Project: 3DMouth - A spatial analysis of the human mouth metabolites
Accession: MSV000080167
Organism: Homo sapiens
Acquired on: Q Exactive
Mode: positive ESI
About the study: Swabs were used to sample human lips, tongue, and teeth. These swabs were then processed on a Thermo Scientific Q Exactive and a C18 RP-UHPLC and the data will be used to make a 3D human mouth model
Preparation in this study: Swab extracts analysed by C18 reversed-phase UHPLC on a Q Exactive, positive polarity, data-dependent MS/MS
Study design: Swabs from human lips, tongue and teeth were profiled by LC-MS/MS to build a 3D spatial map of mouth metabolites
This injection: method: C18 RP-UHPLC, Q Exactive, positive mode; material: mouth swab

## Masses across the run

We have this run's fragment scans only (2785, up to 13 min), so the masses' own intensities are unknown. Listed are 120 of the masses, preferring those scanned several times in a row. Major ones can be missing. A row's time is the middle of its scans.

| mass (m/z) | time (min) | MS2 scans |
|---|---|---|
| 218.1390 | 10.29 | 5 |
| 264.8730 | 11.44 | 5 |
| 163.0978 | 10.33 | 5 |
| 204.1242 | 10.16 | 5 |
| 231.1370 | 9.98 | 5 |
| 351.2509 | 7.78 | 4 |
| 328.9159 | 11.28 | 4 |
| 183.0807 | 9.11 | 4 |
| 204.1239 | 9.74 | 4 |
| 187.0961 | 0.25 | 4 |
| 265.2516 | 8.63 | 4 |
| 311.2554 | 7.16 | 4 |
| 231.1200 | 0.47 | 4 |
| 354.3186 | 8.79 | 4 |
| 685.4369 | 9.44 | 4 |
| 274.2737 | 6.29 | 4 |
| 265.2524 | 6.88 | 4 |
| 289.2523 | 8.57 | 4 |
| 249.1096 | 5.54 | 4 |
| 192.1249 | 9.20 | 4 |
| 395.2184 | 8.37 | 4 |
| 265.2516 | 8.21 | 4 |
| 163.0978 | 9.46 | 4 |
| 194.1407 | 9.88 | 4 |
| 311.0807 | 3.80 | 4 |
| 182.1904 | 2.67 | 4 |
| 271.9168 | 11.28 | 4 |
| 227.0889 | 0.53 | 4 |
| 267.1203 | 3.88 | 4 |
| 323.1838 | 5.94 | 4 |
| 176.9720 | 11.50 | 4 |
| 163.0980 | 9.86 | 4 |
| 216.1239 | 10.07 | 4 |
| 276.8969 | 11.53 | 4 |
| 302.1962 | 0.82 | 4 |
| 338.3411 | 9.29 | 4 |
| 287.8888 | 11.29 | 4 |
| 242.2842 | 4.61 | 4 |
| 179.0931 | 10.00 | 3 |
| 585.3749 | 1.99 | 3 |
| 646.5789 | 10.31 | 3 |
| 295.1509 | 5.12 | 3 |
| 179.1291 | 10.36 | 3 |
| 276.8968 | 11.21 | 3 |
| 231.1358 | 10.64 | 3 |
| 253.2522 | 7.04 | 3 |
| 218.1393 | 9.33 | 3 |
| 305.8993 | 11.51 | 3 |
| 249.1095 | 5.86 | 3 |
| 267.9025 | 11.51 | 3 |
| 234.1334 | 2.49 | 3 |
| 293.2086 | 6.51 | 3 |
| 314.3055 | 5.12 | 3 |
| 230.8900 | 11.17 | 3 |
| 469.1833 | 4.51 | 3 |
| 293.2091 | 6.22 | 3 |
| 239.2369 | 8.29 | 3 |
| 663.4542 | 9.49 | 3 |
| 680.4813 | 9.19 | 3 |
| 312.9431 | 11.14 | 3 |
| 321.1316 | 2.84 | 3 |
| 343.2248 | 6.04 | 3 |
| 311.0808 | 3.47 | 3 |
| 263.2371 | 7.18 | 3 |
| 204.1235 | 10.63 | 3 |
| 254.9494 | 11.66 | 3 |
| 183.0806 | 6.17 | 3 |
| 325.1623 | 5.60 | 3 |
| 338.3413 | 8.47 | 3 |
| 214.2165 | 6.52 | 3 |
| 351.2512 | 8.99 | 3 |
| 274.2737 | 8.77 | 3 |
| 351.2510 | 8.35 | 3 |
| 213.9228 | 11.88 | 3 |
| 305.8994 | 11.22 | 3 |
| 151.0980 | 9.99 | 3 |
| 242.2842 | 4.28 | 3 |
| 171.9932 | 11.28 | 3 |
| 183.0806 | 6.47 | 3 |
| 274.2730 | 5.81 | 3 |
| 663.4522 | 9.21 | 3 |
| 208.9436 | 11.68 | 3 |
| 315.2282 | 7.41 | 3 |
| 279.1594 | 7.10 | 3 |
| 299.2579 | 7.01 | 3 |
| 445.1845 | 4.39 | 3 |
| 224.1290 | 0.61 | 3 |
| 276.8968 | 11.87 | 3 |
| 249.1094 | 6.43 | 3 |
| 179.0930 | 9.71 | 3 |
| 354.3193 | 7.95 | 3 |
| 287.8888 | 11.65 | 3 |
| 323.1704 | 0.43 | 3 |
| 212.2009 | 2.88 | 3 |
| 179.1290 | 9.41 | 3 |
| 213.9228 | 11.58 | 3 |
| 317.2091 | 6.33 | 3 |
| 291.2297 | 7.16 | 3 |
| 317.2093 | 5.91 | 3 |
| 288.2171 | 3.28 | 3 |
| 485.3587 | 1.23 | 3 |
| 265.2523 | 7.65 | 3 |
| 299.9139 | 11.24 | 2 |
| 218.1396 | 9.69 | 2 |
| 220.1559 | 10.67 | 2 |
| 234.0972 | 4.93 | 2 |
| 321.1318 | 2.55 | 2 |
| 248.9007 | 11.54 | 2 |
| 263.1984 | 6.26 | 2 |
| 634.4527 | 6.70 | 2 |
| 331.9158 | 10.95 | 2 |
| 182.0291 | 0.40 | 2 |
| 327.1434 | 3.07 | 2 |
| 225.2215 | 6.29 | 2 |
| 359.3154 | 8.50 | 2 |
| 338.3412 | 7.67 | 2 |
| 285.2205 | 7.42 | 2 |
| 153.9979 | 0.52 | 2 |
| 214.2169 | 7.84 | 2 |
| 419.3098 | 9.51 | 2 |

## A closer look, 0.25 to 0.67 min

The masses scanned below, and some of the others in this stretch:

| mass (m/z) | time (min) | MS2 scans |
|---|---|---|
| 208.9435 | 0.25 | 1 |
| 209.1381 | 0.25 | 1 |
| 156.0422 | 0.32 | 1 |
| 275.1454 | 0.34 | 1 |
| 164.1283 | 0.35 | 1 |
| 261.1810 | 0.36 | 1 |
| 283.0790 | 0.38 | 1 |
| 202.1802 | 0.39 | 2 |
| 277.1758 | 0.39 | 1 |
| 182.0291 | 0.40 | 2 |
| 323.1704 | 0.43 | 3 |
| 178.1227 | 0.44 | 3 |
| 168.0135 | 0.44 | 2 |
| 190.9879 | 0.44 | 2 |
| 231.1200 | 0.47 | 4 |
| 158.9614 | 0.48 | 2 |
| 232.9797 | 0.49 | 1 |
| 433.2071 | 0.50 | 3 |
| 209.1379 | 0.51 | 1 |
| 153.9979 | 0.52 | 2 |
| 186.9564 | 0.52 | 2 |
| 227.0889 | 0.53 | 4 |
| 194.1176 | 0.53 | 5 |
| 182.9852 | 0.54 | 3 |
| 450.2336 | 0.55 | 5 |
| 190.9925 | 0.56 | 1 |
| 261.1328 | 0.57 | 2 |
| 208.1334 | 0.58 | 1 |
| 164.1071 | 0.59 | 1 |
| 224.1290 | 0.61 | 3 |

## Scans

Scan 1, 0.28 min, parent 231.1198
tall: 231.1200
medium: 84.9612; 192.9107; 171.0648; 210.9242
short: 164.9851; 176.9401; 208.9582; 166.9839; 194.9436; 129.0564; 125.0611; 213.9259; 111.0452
Best ion formula, uncertain: C9H20NaO5+. A better scan would help confirm this.

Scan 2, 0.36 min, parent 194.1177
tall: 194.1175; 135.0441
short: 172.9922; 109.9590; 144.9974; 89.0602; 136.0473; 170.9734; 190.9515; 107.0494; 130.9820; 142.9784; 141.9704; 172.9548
Best ion formula, uncertain: C11H16NO2+. (p = 0.60).
Fragment ions: m/z 107.0494 C7H7O+ (loss of C4H9NO); m/z 135.0441 C8H7O2+ (loss of C3H9N); m/z 194.1175 precursor

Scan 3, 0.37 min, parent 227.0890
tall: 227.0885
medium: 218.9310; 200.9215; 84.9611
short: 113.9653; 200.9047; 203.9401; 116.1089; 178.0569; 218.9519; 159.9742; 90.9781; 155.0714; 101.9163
Likely inorganic or metal-containing ion. A better scan would help confirm this. (p = 0.77)

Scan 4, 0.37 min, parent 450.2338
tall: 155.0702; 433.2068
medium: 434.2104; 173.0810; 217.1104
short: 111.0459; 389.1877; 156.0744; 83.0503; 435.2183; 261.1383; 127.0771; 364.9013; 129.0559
[M+NH4]+ of C20H32O10, probably 1,4,7,14,17,20-hexaoxacyclohexacosane-8,13,21,26-tetrone, O=C1CCCCC(=O)OCCOCCOC(=O)CCCCC(=O)OCCOCCO1. (p = 0.74). Class: Carboxylic acids and derivatives.
Ranked candidates for C20H32O10 [M+NH4]+: 0.74 1,4,7,14,17,20-hexaoxacyclohexacosane-8,13,21,26-tetrone, O=C1CCCCC(=O)OCCOCCOC(=O)CCCCC(=O)OCCOCCO1; 0.26 not listed
Fragment ions: m/z 155.0702 C8H11O3+; m/z 173.0810 C8H13O4+; m/z 217.1104 C13H15NO2+•; m/z 433.2068 C20H33O10+ (loss of NH3)

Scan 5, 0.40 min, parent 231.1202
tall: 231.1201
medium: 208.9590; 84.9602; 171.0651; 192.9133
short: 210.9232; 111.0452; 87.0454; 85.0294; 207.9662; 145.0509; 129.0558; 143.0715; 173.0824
Best ion formula, uncertain: C9H20NaO5+. A better scan would help confirm this. Much of the strong signal is not assigned to this ion.

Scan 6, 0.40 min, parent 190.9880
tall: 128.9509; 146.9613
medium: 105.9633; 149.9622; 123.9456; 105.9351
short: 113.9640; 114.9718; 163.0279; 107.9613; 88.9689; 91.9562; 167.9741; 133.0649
Likely inorganic or metal-containing ion. (p = 0.80)

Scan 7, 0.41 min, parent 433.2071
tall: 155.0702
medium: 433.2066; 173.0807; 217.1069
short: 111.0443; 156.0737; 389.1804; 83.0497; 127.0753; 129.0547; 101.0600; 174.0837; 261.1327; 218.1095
[M+H]+ of C20H32O10; best candidate, uncertain: 1,4,7,14,17,20-hexaoxacyclohexacosane-8,13,21,26-tetrone, O=C1CCCCC(=O)OCCOCCOC(=O)CCCCC(=O)OCCOCCO1. (p = 0.67).
Ranked candidates for C20H32O10 [M+H]+: 0.67 1,4,7,14,17,20-hexaoxacyclohexacosane-8,13,21,26-tetrone, O=C1CCCCC(=O)OCCOCCOC(=O)CCCCC(=O)OCCOCCO1; 0.33 not listed
Fragment ions: m/z 83.0497 C5H7O+; m/z 111.0443 C6H7O2+; m/z 127.0753 C7H11O2+; m/z 155.0702 C8H11O3+; m/z 173.0807 C8H13O4+; m/z 217.1069 C10H17O5+; m/z 389.1804 C18H29O9+ (loss of C2H4O); m/z 433.2066 precursor

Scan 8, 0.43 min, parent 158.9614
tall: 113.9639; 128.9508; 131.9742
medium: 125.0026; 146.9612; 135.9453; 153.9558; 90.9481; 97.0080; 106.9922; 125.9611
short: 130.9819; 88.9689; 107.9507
Likely salt cluster ion. (p = 0.80)

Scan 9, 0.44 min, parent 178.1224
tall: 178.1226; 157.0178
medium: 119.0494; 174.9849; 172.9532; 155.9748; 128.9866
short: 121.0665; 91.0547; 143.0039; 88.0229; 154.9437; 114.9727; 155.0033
Best ion formula, uncertain: C11H16NO+. A better scan would help confirm this. Much of the strong signal is not assigned to this ion.

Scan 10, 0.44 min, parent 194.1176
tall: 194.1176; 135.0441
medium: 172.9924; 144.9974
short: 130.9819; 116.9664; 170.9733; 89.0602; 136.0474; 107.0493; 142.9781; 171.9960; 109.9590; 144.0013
Best ion formula, uncertain: C11H16NO2+.

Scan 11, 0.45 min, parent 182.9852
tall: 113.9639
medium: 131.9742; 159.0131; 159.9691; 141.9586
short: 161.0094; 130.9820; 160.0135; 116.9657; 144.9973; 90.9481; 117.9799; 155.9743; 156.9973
Likely inorganic or metal-containing ion. (p = 0.80)

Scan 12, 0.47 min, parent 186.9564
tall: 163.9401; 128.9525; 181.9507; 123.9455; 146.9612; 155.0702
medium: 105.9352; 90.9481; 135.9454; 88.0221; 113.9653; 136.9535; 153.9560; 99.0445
Likely inorganic or metal-containing ion. (p = 0.80)

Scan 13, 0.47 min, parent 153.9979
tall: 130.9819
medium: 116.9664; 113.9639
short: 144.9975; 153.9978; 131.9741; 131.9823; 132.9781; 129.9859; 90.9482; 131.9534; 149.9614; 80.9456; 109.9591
Likely inorganic or metal-containing ion. (p = 0.80)

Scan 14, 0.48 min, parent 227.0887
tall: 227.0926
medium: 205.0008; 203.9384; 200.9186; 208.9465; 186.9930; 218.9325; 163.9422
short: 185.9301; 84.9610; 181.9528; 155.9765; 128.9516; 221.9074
Likely inorganic or metal-containing ion. A better scan would help confirm this. (p = 0.78)

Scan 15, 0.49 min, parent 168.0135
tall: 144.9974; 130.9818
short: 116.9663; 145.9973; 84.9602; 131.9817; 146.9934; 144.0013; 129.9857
Likely inorganic or metal-containing ion. A better scan would help confirm this. (p = 0.78)

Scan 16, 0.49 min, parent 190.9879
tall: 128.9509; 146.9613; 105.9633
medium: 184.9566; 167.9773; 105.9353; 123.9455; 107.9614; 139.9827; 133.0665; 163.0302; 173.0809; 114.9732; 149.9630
Likely inorganic or metal-containing ion. (p = 0.80)

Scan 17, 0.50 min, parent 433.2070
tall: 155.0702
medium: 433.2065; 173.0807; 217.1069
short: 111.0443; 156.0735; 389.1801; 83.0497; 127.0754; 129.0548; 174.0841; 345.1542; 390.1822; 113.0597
[M+H]+ of C20H32O10; best candidate, uncertain: 1,4,7,14,17,20-hexaoxacyclohexacosane-8,13,21,26-tetrone, O=C1CCCCC(=O)OCCOCCOC(=O)CCCCC(=O)OCCOCCO1. (p = 0.67).
Ranked candidates for C20H32O10 [M+H]+: 0.67 1,4,7,14,17,20-hexaoxacyclohexacosane-8,13,21,26-tetrone, O=C1CCCCC(=O)OCCOCCOC(=O)CCCCC(=O)OCCOCCO1; 0.33 not listed
Fragment ions: m/z 83.0497 C5H7O+; m/z 111.0443 C6H7O2+; m/z 127.0754 C7H11O2+; m/z 129.0548 C6H9O3+; m/z 155.0702 C8H11O3+; m/z 173.0807 C8H13O4+; m/z 217.1069 C10H17O5+; m/z 389.1801 C18H29O9+ (loss of C2H4O); m/z 433.2065 precursor

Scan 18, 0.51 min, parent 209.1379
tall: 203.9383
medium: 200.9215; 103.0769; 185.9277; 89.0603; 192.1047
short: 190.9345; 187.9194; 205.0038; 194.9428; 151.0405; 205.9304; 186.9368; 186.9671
Composition C9H21O5+; not identified further. Much of the strong signal is not assigned to this ion.

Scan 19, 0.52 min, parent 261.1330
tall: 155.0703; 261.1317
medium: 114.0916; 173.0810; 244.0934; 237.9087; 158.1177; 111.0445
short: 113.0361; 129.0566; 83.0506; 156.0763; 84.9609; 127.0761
Probably not a sample metabolite as such: magnesium adduct ion, MgC12H19N3O2+. (p = 0.65)

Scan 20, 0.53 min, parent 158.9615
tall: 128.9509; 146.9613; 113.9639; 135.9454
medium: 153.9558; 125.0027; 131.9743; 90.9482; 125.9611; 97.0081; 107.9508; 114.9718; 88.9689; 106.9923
Likely salt cluster ion. (p = 0.80)

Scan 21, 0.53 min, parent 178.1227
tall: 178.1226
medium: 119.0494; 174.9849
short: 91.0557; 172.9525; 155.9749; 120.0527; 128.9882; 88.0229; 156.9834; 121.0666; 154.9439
Composition C11H16NO+; not identified further. A better scan would help confirm this. (p = 0.98).
Fragment ions: m/z 91.0557 C7H7+ (loss of C4H9NO); m/z 119.0494 C8H7O+ (loss of C3H9N); m/z 178.1226 precursor

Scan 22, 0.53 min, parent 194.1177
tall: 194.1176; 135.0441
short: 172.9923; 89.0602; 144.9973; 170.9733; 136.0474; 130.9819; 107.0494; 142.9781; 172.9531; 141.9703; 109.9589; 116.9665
Best ion formula, uncertain: C11H16NO2+. (p = 0.60).
Fragment ions: m/z 107.0494 C7H7O+ (loss of C4H9NO); m/z 135.0441 C8H7O2+ (loss of C3H9N); m/z 194.1176 precursor

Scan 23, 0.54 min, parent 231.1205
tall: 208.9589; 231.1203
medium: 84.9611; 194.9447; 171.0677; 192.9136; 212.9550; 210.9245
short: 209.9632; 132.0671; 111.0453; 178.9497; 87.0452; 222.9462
Best ion formula, uncertain: C9H20NaO5+. This ion alone may not settle the call. Much of the strong signal is not assigned to this ion.

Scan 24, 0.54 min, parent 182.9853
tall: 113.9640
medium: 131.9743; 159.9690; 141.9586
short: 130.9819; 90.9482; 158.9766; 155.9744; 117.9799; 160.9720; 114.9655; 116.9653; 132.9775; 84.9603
Likely inorganic or metal-containing ion. (p = 0.80)

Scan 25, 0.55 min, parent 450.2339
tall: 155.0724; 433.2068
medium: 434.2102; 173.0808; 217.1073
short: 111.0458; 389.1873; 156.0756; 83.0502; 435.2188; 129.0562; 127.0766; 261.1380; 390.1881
Best ion formula, uncertain: C20H36NO10+. A better scan would help confirm this.

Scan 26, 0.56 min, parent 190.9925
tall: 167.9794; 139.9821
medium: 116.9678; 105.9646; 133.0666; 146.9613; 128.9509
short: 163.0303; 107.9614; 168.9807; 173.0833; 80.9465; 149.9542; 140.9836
Likely inorganic or metal-containing ion. (p = 0.80)

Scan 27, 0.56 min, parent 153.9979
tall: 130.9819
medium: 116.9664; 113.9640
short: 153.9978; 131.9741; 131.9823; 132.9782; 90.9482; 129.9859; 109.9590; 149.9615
Likely inorganic or metal-containing ion. (p = 0.80)

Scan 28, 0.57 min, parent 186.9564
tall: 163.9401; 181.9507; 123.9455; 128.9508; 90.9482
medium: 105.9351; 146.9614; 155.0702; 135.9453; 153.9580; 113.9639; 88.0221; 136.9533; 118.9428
Likely inorganic or metal-containing ion. (p = 0.80)

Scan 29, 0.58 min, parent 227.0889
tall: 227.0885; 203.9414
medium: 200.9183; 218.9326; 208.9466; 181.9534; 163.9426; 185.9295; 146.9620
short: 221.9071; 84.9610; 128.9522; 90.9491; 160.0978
Likely inorganic or metal-containing ion. (p = 0.80)

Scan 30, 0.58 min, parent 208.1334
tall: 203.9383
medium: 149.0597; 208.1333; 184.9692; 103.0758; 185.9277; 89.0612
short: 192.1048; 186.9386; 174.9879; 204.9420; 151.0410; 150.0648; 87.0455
Best ion formula, uncertain: C12H18NO2+. Much of the strong signal is not assigned to this ion.

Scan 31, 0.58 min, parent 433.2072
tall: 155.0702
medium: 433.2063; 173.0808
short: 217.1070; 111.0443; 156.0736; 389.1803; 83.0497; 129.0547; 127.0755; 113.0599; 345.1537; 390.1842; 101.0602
[M+H]+ of C20H32O10; best candidate, uncertain: 1,4,7,14,17,20-hexaoxacyclohexacosane-8,13,21,26-tetrone, O=C1CCCCC(=O)OCCOCCOC(=O)CCCCC(=O)OCCOCCO1. (p = 0.67).
Ranked candidates for C20H32O10 [M+H]+: 0.67 1,4,7,14,17,20-hexaoxacyclohexacosane-8,13,21,26-tetrone, O=C1CCCCC(=O)OCCOCCOC(=O)CCCCC(=O)OCCOCCO1; 0.33 not listed
Fragment ions: m/z 83.0497 C5H7O+; m/z 111.0443 C6H7O2+; m/z 129.0547 C6H9O3+; m/z 155.0702 C8H11O3+; m/z 173.0808 C8H13O4+; m/z 217.1070 C10H17O5+; m/z 389.1803 C18H29O9+ (loss of C2H4O); m/z 433.2063 precursor

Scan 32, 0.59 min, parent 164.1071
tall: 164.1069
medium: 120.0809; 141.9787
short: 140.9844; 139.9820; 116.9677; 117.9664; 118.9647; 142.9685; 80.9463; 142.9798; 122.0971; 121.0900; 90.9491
Best ion formula, uncertain: C10H14NO+. The call may need more than this one scan.

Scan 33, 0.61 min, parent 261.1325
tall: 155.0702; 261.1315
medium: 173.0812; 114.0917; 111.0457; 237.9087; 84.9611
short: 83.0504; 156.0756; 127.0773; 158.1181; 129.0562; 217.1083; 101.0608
Probably not a sample metabolite as such: magnesium adduct ion, MgC12H19N3O2+. (p = 0.65)

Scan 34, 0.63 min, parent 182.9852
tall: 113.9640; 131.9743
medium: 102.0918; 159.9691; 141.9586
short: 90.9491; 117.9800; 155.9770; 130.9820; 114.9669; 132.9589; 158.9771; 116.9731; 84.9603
Likely inorganic or metal-containing ion. (p = 0.80)

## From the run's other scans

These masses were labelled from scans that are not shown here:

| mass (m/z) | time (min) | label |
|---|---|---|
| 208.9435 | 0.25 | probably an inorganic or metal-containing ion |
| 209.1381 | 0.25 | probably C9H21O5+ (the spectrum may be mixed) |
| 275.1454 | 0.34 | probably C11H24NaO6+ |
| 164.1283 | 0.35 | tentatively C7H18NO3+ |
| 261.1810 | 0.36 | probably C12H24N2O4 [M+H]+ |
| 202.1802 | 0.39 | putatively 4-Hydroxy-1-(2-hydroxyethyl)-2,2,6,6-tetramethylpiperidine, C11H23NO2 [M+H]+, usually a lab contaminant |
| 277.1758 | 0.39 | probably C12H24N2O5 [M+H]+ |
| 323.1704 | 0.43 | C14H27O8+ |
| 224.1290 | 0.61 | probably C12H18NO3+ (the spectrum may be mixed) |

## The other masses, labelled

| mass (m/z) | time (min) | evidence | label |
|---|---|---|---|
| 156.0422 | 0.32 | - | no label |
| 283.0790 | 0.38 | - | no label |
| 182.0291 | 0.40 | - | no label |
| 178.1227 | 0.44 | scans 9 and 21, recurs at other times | tentatively C11H16NO+ (the spectrum may be mixed) (perhaps background, or a peak's tail) |
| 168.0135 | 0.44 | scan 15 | probably an inorganic or metal-containing ion |
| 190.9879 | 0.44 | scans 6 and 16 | probably an inorganic or metal-containing ion |
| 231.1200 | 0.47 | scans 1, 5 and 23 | tentatively C9H20NaO5+ |
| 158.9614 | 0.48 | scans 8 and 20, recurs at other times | probably a salt cluster ion (perhaps background, or a peak's tail) |
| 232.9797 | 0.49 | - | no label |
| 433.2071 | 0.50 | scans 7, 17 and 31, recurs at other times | tentatively 1,4,7,14,17,20-hexaoxacyclohexacosane-8,13,21,26-tetrone, C20H32O10 [M+H]+, usually a lab contaminant (perhaps background, or a peak's tail) |
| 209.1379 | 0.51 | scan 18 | probably C9H21O5+ (the spectrum may be mixed) |
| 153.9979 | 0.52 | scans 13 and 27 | probably an inorganic or metal-containing ion |
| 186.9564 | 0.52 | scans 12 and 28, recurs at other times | probably an inorganic or metal-containing ion (perhaps background, or a peak's tail) |
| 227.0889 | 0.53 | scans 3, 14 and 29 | probably an inorganic or metal-containing ion |
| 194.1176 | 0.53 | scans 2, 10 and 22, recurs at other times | tentatively C11H16NO2+ (perhaps background, or a peak's tail) |
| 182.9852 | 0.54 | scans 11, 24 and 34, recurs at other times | probably an inorganic or metal-containing ion (perhaps background, or a peak's tail) |
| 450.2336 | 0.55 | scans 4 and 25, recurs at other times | likely 1,4,7,14,17,20-hexaoxacyclohexacosane-8,13,21,26-tetrone, C20H32O10 [M+NH4]+, usually a lab contaminant (perhaps background, or a peak's tail) |
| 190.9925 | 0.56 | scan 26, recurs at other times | probably an inorganic or metal-containing ion (perhaps background, or a peak's tail) |
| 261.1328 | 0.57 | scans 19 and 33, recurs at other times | probably a magnesium adduct ion (perhaps background, or a peak's tail) |
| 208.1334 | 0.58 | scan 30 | tentatively C12H18NO2+ (the spectrum may be mixed) |
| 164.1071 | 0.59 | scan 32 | tentatively C10H14NO+ |